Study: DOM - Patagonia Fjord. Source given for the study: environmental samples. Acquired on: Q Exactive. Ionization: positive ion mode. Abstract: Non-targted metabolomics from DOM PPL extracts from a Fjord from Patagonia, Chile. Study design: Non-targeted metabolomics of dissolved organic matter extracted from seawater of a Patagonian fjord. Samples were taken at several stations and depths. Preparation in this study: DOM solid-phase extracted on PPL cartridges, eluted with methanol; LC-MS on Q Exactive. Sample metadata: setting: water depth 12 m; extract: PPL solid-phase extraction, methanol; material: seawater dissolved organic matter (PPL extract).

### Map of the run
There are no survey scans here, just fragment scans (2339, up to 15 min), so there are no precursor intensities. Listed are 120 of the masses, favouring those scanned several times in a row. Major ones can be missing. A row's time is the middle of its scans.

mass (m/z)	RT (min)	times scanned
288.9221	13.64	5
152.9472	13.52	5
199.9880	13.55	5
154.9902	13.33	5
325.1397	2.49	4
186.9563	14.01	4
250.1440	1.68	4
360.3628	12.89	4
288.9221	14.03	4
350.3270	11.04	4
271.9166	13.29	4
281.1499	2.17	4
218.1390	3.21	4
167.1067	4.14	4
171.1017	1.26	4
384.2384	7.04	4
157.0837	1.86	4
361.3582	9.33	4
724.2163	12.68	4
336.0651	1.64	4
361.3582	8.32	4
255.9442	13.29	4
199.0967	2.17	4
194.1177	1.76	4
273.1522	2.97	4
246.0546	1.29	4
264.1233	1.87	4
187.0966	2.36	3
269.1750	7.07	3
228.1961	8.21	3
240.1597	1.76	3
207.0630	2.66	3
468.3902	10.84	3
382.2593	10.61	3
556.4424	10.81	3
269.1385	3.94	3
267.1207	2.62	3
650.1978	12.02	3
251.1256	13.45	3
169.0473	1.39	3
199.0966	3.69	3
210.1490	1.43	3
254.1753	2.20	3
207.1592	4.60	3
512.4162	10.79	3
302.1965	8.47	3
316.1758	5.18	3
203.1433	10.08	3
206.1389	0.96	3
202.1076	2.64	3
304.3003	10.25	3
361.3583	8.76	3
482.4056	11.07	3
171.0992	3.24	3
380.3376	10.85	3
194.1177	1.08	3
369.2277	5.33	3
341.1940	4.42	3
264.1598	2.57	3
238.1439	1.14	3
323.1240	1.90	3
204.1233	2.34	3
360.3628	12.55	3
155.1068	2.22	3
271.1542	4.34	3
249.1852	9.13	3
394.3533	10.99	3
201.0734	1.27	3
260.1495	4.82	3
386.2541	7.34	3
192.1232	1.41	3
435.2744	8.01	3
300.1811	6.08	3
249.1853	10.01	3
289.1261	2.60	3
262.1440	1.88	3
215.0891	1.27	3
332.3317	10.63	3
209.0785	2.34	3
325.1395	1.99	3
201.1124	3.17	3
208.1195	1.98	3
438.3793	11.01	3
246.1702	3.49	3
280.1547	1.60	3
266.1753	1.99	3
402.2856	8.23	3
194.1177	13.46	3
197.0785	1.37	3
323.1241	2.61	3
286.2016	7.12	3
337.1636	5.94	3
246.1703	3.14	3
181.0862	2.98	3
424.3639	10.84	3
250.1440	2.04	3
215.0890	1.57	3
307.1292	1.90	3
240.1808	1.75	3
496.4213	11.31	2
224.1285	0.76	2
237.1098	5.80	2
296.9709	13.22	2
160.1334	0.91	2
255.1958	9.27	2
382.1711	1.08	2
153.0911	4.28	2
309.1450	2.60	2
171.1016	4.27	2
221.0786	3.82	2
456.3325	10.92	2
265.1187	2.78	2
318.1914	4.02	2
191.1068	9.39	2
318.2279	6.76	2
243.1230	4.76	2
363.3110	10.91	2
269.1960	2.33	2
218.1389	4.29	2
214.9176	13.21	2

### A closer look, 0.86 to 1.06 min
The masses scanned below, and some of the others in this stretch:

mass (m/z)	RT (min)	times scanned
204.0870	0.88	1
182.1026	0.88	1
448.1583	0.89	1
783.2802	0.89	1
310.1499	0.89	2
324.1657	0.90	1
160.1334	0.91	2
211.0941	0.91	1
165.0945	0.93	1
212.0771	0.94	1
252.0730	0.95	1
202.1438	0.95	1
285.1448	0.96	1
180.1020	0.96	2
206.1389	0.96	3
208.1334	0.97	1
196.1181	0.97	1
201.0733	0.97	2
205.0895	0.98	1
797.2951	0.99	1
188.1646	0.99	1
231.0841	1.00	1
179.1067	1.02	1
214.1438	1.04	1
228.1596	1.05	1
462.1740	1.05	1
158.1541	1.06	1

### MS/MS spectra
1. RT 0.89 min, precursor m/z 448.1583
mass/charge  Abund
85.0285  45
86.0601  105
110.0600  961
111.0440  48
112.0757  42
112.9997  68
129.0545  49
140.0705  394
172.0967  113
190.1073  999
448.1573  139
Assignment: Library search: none. Candidate ion formulas, none certain: C26H26NO4S+ 0.57; C20H27NNaO9+ 0.10; C15H31NO12P+ 0.09. If right, neutral C26H25NO4S, [M+H]+. Under C26H26NO4S+: fragments: 190.1073 C8H16NO4+, 172.0967 C8H14NO3+, 140.0705 C7H10NO2+, 129.0545 C6H9O3+, 112.0757 C6H10NO+, 111.0440 C6H7O2+, 110.0600 C6H8NO+, 86.0601 C4H8NO+, 85.0285 C4H5O2+.

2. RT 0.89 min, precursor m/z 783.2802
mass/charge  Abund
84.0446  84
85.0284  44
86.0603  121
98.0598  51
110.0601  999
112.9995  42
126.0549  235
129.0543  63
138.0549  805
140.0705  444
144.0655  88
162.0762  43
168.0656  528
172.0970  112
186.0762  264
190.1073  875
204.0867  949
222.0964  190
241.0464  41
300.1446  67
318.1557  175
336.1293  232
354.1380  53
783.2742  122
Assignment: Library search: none. No confident formula. By mass alone: 172.0970 C8H14NO3+, 168.0656 C8H10NO3+, 144.0655 C6H10NO3+, 140.0705 C7H10NO2+, 138.0549 C7H8NO2+, 129.0543 C6H9O3+, 126.0549 C6H8NO2+, 110.0601 C6H8NO+, 98.0598 C5H8NO+, 86.0603 C4H8NO+, 84.0446 C4H6NO+.

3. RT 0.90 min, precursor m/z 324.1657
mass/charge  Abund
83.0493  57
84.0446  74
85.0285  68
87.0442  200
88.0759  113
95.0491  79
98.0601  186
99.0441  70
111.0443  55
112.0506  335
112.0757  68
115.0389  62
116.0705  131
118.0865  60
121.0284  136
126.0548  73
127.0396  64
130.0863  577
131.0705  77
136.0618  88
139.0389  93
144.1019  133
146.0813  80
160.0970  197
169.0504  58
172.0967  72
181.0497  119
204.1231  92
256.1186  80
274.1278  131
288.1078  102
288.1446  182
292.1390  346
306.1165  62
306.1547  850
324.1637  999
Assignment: Composition C13H26NO8+; not identified further. Likely class: Organooxygen compounds. This scan alone may not settle the call.
Fragment ions:
m/z 324.1637 C13H26NO8+ (precursor)
m/z 306.1547 C13H24NO7+ (loss of H2O)
m/z 292.1390 C12H22NO7+ (loss of CH4O)
m/z 288.1446 C13H22NO6+ (loss of 2 H2O)
m/z 274.1278 C12H20NO6+
m/z 256.1186 C12H18NO5+
m/z 204.1231 C9H18NO4+
m/z 172.0967 C8H14NO3+
m/z 169.0504 C8H9O4+
m/z 160.0970 C7H14NO3+
m/z 146.0813 C6H12NO3+
m/z 144.1019 C7H14NO2+
m/z 139.0389 C7H7O3+
m/z 131.0705 C6H11O3+
m/z 130.0863 C6H12NO2+
m/z 127.0396 C6H7O3+
m/z 126.0548 C6H8NO2+
m/z 121.0284 C7H5O2+
m/z 118.0865 C5H12NO2+
m/z 116.0705 C5H10NO2+
m/z 115.0389 C5H7O3+
m/z 112.0757 C6H10NO+
m/z 111.0443 C6H7O2+
m/z 99.0441 C5H7O2+
m/z 98.0601 C5H8NO+
m/z 95.0491 C6H7O+
m/z 88.0759 C4H10NO+
m/z 87.0442 C4H7O2+
m/z 85.0285 C4H5O2+
m/z 84.0446 C4H6NO+
m/z 83.0493 C5H7O+

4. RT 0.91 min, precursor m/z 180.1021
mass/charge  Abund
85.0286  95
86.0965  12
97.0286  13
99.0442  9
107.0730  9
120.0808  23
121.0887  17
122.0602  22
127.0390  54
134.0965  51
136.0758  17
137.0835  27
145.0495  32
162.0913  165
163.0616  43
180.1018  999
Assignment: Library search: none. No confident formula. Losses from the precursor: H2O to 162.0913, CH2O2 to 134.0965, C2H4O2 to 120.0808. By mass alone: 136.0758 C8H10NO+, 134.0965 C9H12N+, 122.0602 C7H8NO+, 120.0808 C8H10N+, 99.0442 C5H7O2+, 97.0286 C5H5O2+, 86.0965 C5H12N+, 85.0286 C4H5O2+.

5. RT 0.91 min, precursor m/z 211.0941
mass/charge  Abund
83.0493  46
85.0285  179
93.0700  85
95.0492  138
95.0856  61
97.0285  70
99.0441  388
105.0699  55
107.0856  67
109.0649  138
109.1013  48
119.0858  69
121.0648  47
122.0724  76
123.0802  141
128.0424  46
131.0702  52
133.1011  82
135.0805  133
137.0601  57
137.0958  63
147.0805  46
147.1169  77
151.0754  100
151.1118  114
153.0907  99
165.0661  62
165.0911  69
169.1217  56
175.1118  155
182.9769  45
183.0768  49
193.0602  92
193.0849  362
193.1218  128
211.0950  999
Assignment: Ion formula probably C9H16NaO4+. Another ion of the same compound would help confirm this.
Fragment ions:
m/z 211.0950 C9H16NaO4+ (precursor)
m/z 153.0907 C9H13O2+
m/z 151.0754 C9H11O2+
m/z 137.0958 C9H13O+
m/z 137.0601 C8H9O2+
m/z 131.0702 C6H11O3+ (loss of C3H5NaO)
m/z 122.0724 C8H10O+•
m/z 121.0648 C8H9O+
m/z 119.0858 C9H11+
m/z 109.1013 C8H13+
m/z 109.0649 C7H9O+
m/z 107.0856 C8H11+
m/z 105.0699 C8H9+
m/z 99.0441 C5H7O2+
m/z 97.0285 C5H5O2+
m/z 95.0856 C7H11+
m/z 95.0492 C6H7O+
m/z 93.0700 C7H9+
m/z 85.0285 C4H5O2+
m/z 83.0493 C5H7O+

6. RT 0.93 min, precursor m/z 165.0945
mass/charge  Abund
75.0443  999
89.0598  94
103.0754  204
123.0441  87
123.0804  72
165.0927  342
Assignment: Ion formula probably C7H17O2S+.
Fragment ions:
m/z 165.0927 C7H17O2S+ (precursor)
m/z 103.0754 C5H11O2+ (loss of C2H6S)
m/z 75.0443 C3H7O2+ (loss of C4H10S)
Chance of each structure for C7H17O2S [M]+:
CCOC(OCC)[S+](C)C (in silico) 0.11
not listed 0.89

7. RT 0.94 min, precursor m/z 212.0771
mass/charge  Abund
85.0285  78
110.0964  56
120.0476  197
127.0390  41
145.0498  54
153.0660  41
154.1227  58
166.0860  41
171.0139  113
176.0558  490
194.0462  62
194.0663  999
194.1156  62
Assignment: Ion formula probably C6H14NO7+. Another ion of the same compound would help confirm this.
Fragment ions:
m/z 194.0663 C6H12NO6+ (loss of H2O)
m/z 176.0558 C6H10NO5+ (loss of 2 H2O)
m/z 85.0285 C4H5O2+

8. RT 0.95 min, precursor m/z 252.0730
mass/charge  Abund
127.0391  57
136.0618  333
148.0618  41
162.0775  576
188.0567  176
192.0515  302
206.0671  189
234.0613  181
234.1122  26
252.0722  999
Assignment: Likely 2-(9H-purin-6-ylamino)butanedioic acid, O=C(O)CC(Nc1ncnc2[nH]cnc12)C(=O)O (C9H9N5O4, [M+H]+). Likely class: Carboxylic acids and derivatives.
Fragment ions:
m/z 252.0722 C9H10N5O4+ (precursor)
m/z 234.0613 C9H8N5O3+ (loss of H2O)
m/z 206.0671 C8H8N5O2+ (loss of CH2O2)
m/z 192.0515 C7H6N5O2+ (loss of C2H4O2)
m/z 188.0567 C8H6N5O+ (loss of CH2O2 + H2O)
m/z 162.0775 C7H8N5+ (loss of C2H2O4)
m/z 148.0618 C6H6N5+
m/z 136.0618 C5H6N5+ protonated adenine
m/z 127.0391 C6H7O3+
Chance of each structure for C9H9N5O4 [M+H]+:
2-(9H-purin-6-ylamino)butanedioic acid, O=C(O)CC(Nc1ncnc2[nH]cnc12)C(=O)O 0.70
not listed 0.30

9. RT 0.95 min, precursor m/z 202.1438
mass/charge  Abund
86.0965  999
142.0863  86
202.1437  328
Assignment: Composition C10H20NO3+; not identified further. Likely class: Carboxylic acids and derivatives.
Fragment ions:
m/z 202.1437 C10H20NO3+ (precursor)
m/z 142.0863 C7H12NO2+ (loss of C3H8O)
m/z 86.0965 C5H12N+

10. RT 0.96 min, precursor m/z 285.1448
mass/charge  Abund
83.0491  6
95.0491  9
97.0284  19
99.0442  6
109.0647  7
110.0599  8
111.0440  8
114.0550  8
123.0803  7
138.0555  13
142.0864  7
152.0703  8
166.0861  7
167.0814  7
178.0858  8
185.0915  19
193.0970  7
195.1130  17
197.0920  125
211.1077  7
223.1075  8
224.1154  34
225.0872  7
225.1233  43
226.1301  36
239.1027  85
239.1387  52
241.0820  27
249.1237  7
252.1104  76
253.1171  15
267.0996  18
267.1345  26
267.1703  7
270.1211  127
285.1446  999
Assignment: Likely Palythene, CC=CNC1=C(OC)C(=NCC(=O)O)CC(O)(CO)C1 (C13H20N2O5, [M+H]+). Likely class: Carboxylic acids and derivatives.
Fragment ions:
m/z 285.1446 C13H21N2O5+ (precursor)
m/z 270.1211 C12H18N2O5+•
m/z 267.1345 C13H19N2O4+ (loss of H2O)
m/z 252.1104 C12H16N2O4+•
m/z 249.1237 C13H17N2O3+ (loss of 2 H2O)
m/z 241.0820 C10H13N2O5+ (loss of C3H8)
m/z 239.1387 C12H19N2O3+ (loss of CH2O2)
m/z 239.1027 C11H15N2O4+ (loss of C2H6O)
m/z 225.1233 C11H17N2O3+ (loss of C2H4O2)
m/z 225.0872 C10H13N2O4+ (loss of C3H8O)
m/z 224.1154 C11H16N2O3+•
m/z 223.1075 C11H15N2O3+ (loss of C2H6O2)
m/z 211.1077 C10H15N2O3+ (loss of C3H6O2)
m/z 197.0920 C9H13N2O3+ (loss of C4H8O2)
m/z 195.1130 C10H15N2O2+ (loss of C3H6O3)
m/z 193.0970 C10H13N2O2+ (loss of C3H8O3)
m/z 185.0915 C8H13N2O3+
m/z 178.0858 C10H12NO2+
m/z 167.0814 C8H11N2O2+
m/z 166.0861 C9H12NO2+
m/z 152.0703 C8H10NO2+
m/z 142.0864 C7H12NO2+
m/z 138.0555 C7H8NO2+
m/z 114.0550 C5H8NO2+
m/z 111.0440 C6H7O2+
m/z 110.0599 C6H8NO+
m/z 109.0647 C7H9O+
m/z 99.0442 C5H7O2+
m/z 97.0284 C5H5O2+
m/z 95.0491 C6H7O+
m/z 83.0491 C5H7O+
Chance of each structure for C13H20N2O5 [M+H]+:
Palythene, CC=CNC1=C(OC)C(=NCC(=O)O)CC(O)(CO)C1 0.74
not listed 0.26

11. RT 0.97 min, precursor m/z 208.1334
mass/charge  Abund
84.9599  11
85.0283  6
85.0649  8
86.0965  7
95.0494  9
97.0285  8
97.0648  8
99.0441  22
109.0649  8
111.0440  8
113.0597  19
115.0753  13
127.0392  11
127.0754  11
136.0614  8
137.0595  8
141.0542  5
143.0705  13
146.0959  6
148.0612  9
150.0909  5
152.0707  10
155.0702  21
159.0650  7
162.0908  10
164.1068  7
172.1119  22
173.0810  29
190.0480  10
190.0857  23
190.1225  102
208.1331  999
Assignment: Composition C12H18NO2+; not identified further.
Fragment ions:
m/z 208.1331 C12H18NO2+ (precursor)
m/z 190.1225 C12H16NO+ (loss of H2O)
m/z 172.1119 C12H14N+ (loss of 2 H2O)
m/z 164.1068 C10H14NO+ (loss of C2H4O)
m/z 162.0908 C10H12NO+ (loss of C2H6O)
m/z 152.0707 C8H10NO2+ (loss of C4H8)
m/z 150.0909 C9H12NO+ (loss of C3H6O)
m/z 146.0959 C10H12N+ (loss of C2H6O2)
m/z 137.0595 C8H9O2+ (loss of C4H9N)
m/z 127.0754 C7H11O2+ (loss of C5H7N)
m/z 115.0753 C6H11O2+ (loss of C6H7N)
m/z 113.0597 C6H9O2+ (loss of C6H9N)
m/z 111.0440 C6H7O2+ (loss of C6H11N)
m/z 109.0649 C7H9O+ (loss of C5H9NO)
m/z 99.0441 C5H7O2+
m/z 97.0648 C6H9O+
m/z 97.0285 C5H5O2+
m/z 95.0494 C6H7O+
m/z 86.0965 C5H12N+
m/z 85.0649 C5H9O+
m/z 85.0283 C4H5O2+

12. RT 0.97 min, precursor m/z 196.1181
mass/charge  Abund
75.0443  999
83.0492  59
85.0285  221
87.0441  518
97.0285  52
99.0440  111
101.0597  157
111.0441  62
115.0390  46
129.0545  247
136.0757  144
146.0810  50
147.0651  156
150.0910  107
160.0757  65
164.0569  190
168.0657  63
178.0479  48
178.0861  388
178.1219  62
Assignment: C7H18NO5+; most likely C7H14O5 as [M+NH4]+. No structure assigned. Likely class: Organooxygen compounds.
Fragment ions:
m/z 147.0651 C6H11O4+
m/z 129.0545 C6H9O3+
m/z 115.0390 C5H7O3+
m/z 111.0441 C6H7O2+
m/z 101.0597 C5H9O2+
m/z 99.0440 C5H7O2+
m/z 97.0285 C5H5O2+
m/z 87.0441 C4H7O2+
m/z 85.0285 C4H5O2+
m/z 83.0492 C5H7O+
m/z 75.0443 C3H7O2+
Chance of each structure for C7H14O5 [M+NH4]+:
2-(dimethoxymethyl)oxolane-3,4-diol, COC(OC)C1OCC(O)C1O 0.04
5-(hydroxymethyl)-2,4-dimethoxyoxolan-3-ol, COC1OC(CO)C(OC)C1O 0.03
2-(hydroxymethyl)-4,5-dimethoxyoxolan-3-ol, COC1OC(CO)C(O)C1OC 0.03
not listed 0.90

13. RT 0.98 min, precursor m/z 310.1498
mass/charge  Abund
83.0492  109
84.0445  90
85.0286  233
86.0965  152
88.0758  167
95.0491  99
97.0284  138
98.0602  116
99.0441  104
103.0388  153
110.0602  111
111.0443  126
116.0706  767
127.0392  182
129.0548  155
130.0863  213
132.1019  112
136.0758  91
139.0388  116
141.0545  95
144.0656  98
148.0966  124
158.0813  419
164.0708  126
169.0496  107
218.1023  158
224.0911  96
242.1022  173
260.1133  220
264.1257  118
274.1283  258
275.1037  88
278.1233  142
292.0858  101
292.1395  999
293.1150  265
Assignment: Ion formula probably C12H24NO8+.
Fragment ions:
m/z 292.1395 C12H22NO7+ (loss of H2O)
m/z 278.1233 C11H20NO7+ (loss of CH4O)
m/z 274.1283 C12H20NO6+ (loss of 2 H2O)
m/z 260.1133 C11H18NO6+
m/z 242.1022 C11H16NO5+
m/z 224.0911 C11H14NO4+
m/z 218.1023 C9H16NO5+ (loss of C3H8O3)
m/z 169.0496 C8H9O4+
m/z 164.0708 C9H10NO2+
m/z 158.0813 C7H12NO3+
m/z 148.0966 C6H14NO3+
m/z 144.0656 C6H10NO3+
m/z 141.0545 C7H9O3+
m/z 139.0388 C7H7O3+
m/z 136.0758 C8H10NO+
m/z 132.1019 C6H14NO2+
m/z 130.0863 C6H12NO2+
m/z 129.0548 C6H9O3+
m/z 127.0392 C6H7O3+
m/z 116.0706 C5H10NO2+
m/z 111.0443 C6H7O2+
m/z 110.0602 C6H8NO+
m/z 103.0388 C4H7O3+
m/z 99.0441 C5H7O2+
m/z 98.0602 C5H8NO+
m/z 97.0284 C5H5O2+
m/z 95.0491 C6H7O+
m/z 88.0758 C4H10NO+
m/z 86.0965 C5H12N+
m/z 85.0286 C4H5O2+
m/z 84.0445 C4H6NO+
m/z 83.0492 C5H7O+

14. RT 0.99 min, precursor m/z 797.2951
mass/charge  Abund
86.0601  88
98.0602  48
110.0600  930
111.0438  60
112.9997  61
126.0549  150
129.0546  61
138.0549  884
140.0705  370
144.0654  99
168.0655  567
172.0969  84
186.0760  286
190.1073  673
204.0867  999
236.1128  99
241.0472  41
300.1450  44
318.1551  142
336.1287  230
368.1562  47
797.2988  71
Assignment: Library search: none. No confident formula. By mass alone: 172.0969 C8H14NO3+, 168.0655 C8H10NO3+, 144.0654 C6H10NO3+, 140.0705 C7H10NO2+, 138.0549 C7H8NO2+, 129.0546 C6H9O3+, 126.0549 C6H8NO2+, 111.0438 C6H7O2+, 110.0600 C6H8NO+, 86.0601 C4H8NO+.

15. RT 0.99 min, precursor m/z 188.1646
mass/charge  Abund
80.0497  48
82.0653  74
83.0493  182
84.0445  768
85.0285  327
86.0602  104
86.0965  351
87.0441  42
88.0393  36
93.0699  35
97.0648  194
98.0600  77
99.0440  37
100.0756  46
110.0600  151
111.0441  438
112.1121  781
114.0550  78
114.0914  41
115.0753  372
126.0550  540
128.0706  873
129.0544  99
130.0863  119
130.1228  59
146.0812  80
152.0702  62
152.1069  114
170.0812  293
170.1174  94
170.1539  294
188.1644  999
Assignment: C10H22NO2+; most likely C10H21NO2 as [M+H]+. No structure assigned.
Fragment ions:
m/z 188.1644 C10H22NO2+ (precursor)
m/z 170.1539 C10H20NO+ (loss of H2O)
m/z 130.1228 C7H16NO+ (loss of C3H6O)
m/z 130.0863 C6H12NO2+ (loss of C4H10)
m/z 115.0753 C6H11O2+ (loss of C4H11N)
m/z 114.0914 C6H12NO+ (loss of C4H10O)
m/z 112.1121 C7H14N+ (loss of C3H8O2)
m/z 100.0756 C5H10NO+ (loss of C5H12O)
m/z 99.0440 C5H7O2+
m/z 98.0600 C5H8NO+
m/z 97.0648 C6H9O+
m/z 93.0699 C7H9+
m/z 88.0393 C3H6NO2+
m/z 87.0441 C4H7O2+
m/z 86.0965 C5H12N+
m/z 86.0602 C4H8NO+
m/z 85.0285 C4H5O2+
m/z 84.0445 C4H6NO+
m/z 83.0493 C5H7O+
m/z 82.0653 C5H8N+
m/z 80.0497 C5H6N+

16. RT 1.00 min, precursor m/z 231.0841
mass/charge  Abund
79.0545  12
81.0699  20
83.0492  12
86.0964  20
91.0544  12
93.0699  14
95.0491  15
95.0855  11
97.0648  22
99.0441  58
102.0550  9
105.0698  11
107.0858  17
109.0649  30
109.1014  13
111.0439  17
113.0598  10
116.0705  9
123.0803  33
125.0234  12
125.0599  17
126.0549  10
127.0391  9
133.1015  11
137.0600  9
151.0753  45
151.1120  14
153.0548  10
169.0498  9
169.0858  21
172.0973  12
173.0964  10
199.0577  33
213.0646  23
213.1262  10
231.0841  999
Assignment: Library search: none. No confident formula. Losses from the precursor: CH4O to 199.0577. By mass alone: 126.0549 C6H8NO2+, 107.0858 C8H11+, 105.0698 C8H9+, 102.0550 C4H8NO2+, 95.0491 C6H7O+, 93.0699 C7H9+, 91.0544 C7H7+, 81.0699 C6H9+, 79.0545 C6H7+. Commonly read as 91.0544 (benzyl or tropylium), though other structures fit.

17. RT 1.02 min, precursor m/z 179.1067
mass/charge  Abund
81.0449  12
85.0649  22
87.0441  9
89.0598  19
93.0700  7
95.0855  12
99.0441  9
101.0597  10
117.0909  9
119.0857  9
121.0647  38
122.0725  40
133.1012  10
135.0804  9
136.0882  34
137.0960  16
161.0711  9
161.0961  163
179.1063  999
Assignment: Composition C11H15O2+; not identified further.
Fragment ions:
m/z 179.1063 C11H15O2+ (precursor)
m/z 161.0961 C11H13O+ (loss of H2O)
m/z 137.0960 C9H13O+ (loss of C2H2O)
m/z 136.0882 C9H12O+•
m/z 122.0725 C8H10O+•
m/z 121.0647 C8H9O+ (loss of C3H6O)
m/z 119.0857 C9H11+ (loss of C2H4O2)
m/z 101.0597 C5H9O2+ (loss of C6H6)
m/z 99.0441 C5H7O2+ (loss of C6H8)
m/z 95.0855 C7H11+ (loss of C4H4O2)
m/z 93.0700 C7H9+ (loss of C4H6O2)
m/z 87.0441 C4H7O2+ (loss of C7H8)
m/z 85.0649 C5H9O+ (loss of C6H6O)

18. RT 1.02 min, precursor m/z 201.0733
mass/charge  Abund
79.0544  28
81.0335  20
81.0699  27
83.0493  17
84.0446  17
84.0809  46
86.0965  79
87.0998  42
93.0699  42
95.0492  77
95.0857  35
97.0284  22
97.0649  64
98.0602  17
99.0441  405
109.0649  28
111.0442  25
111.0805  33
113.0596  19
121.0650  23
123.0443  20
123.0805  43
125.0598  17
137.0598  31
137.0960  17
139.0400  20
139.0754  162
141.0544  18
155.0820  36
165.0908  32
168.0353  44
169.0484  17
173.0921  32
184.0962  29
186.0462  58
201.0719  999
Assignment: Appears at about the same time as scan 12, and the two masses fit one molecule, C7H14O5, as [M+NH4]+ there and [M+Na]+ here. Going by this scan only: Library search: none. No confident formula. By mass alone: 155.0820 C7H11N2O2+.

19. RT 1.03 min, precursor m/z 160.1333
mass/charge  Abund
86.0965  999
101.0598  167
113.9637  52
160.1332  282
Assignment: Composition C8H18NO2+; not identified further. Likely class: Carboxylic acids and derivatives.
Fragment ions:
m/z 160.1332 C8H18NO2+ (precursor)
m/z 101.0598 C5H9O2+ (loss of C3H9N)
m/z 86.0965 C5H12N+ (loss of C3H6O2)

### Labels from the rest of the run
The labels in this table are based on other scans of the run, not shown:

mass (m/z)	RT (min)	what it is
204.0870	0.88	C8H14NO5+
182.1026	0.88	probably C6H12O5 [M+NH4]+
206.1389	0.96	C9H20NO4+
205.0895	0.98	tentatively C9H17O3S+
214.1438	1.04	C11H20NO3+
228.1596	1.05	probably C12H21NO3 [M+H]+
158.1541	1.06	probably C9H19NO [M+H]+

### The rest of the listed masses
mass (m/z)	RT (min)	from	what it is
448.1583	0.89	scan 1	not assigned
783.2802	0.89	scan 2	not assigned
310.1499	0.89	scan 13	tentatively C12H24NO8+
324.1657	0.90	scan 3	probably C13H26NO8+
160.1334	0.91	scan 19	C8H18NO2+
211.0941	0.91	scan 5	tentatively C9H16NaO4+
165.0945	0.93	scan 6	tentatively C7H17O2S+
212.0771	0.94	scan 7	tentatively C6H14NO7+
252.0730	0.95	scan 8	likely 2-(9H-purin-6-ylamino)butanedioic acid, C9H9N5O4 [M+H]+
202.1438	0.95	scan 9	C10H20NO3+
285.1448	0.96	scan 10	likely Palythene, C13H20N2O5 [M+H]+
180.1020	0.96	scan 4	not assigned
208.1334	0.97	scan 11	C12H18NO2+
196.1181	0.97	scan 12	probably C7H14O5 [M+NH4]+
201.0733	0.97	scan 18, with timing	probably [M+Na]+ of the molecule that gives 196.1181 (C7H14O5)
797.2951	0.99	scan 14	not assigned
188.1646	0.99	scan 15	probably C10H21NO2 [M+H]+
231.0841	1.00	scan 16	not assigned
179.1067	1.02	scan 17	C11H15O2+
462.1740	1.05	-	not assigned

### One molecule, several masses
- At 0.97 min, 2 masses probably come from one molecule, C7H14O5: 196.1181 [M+NH4]+ and 201.0733 [M+Na]+.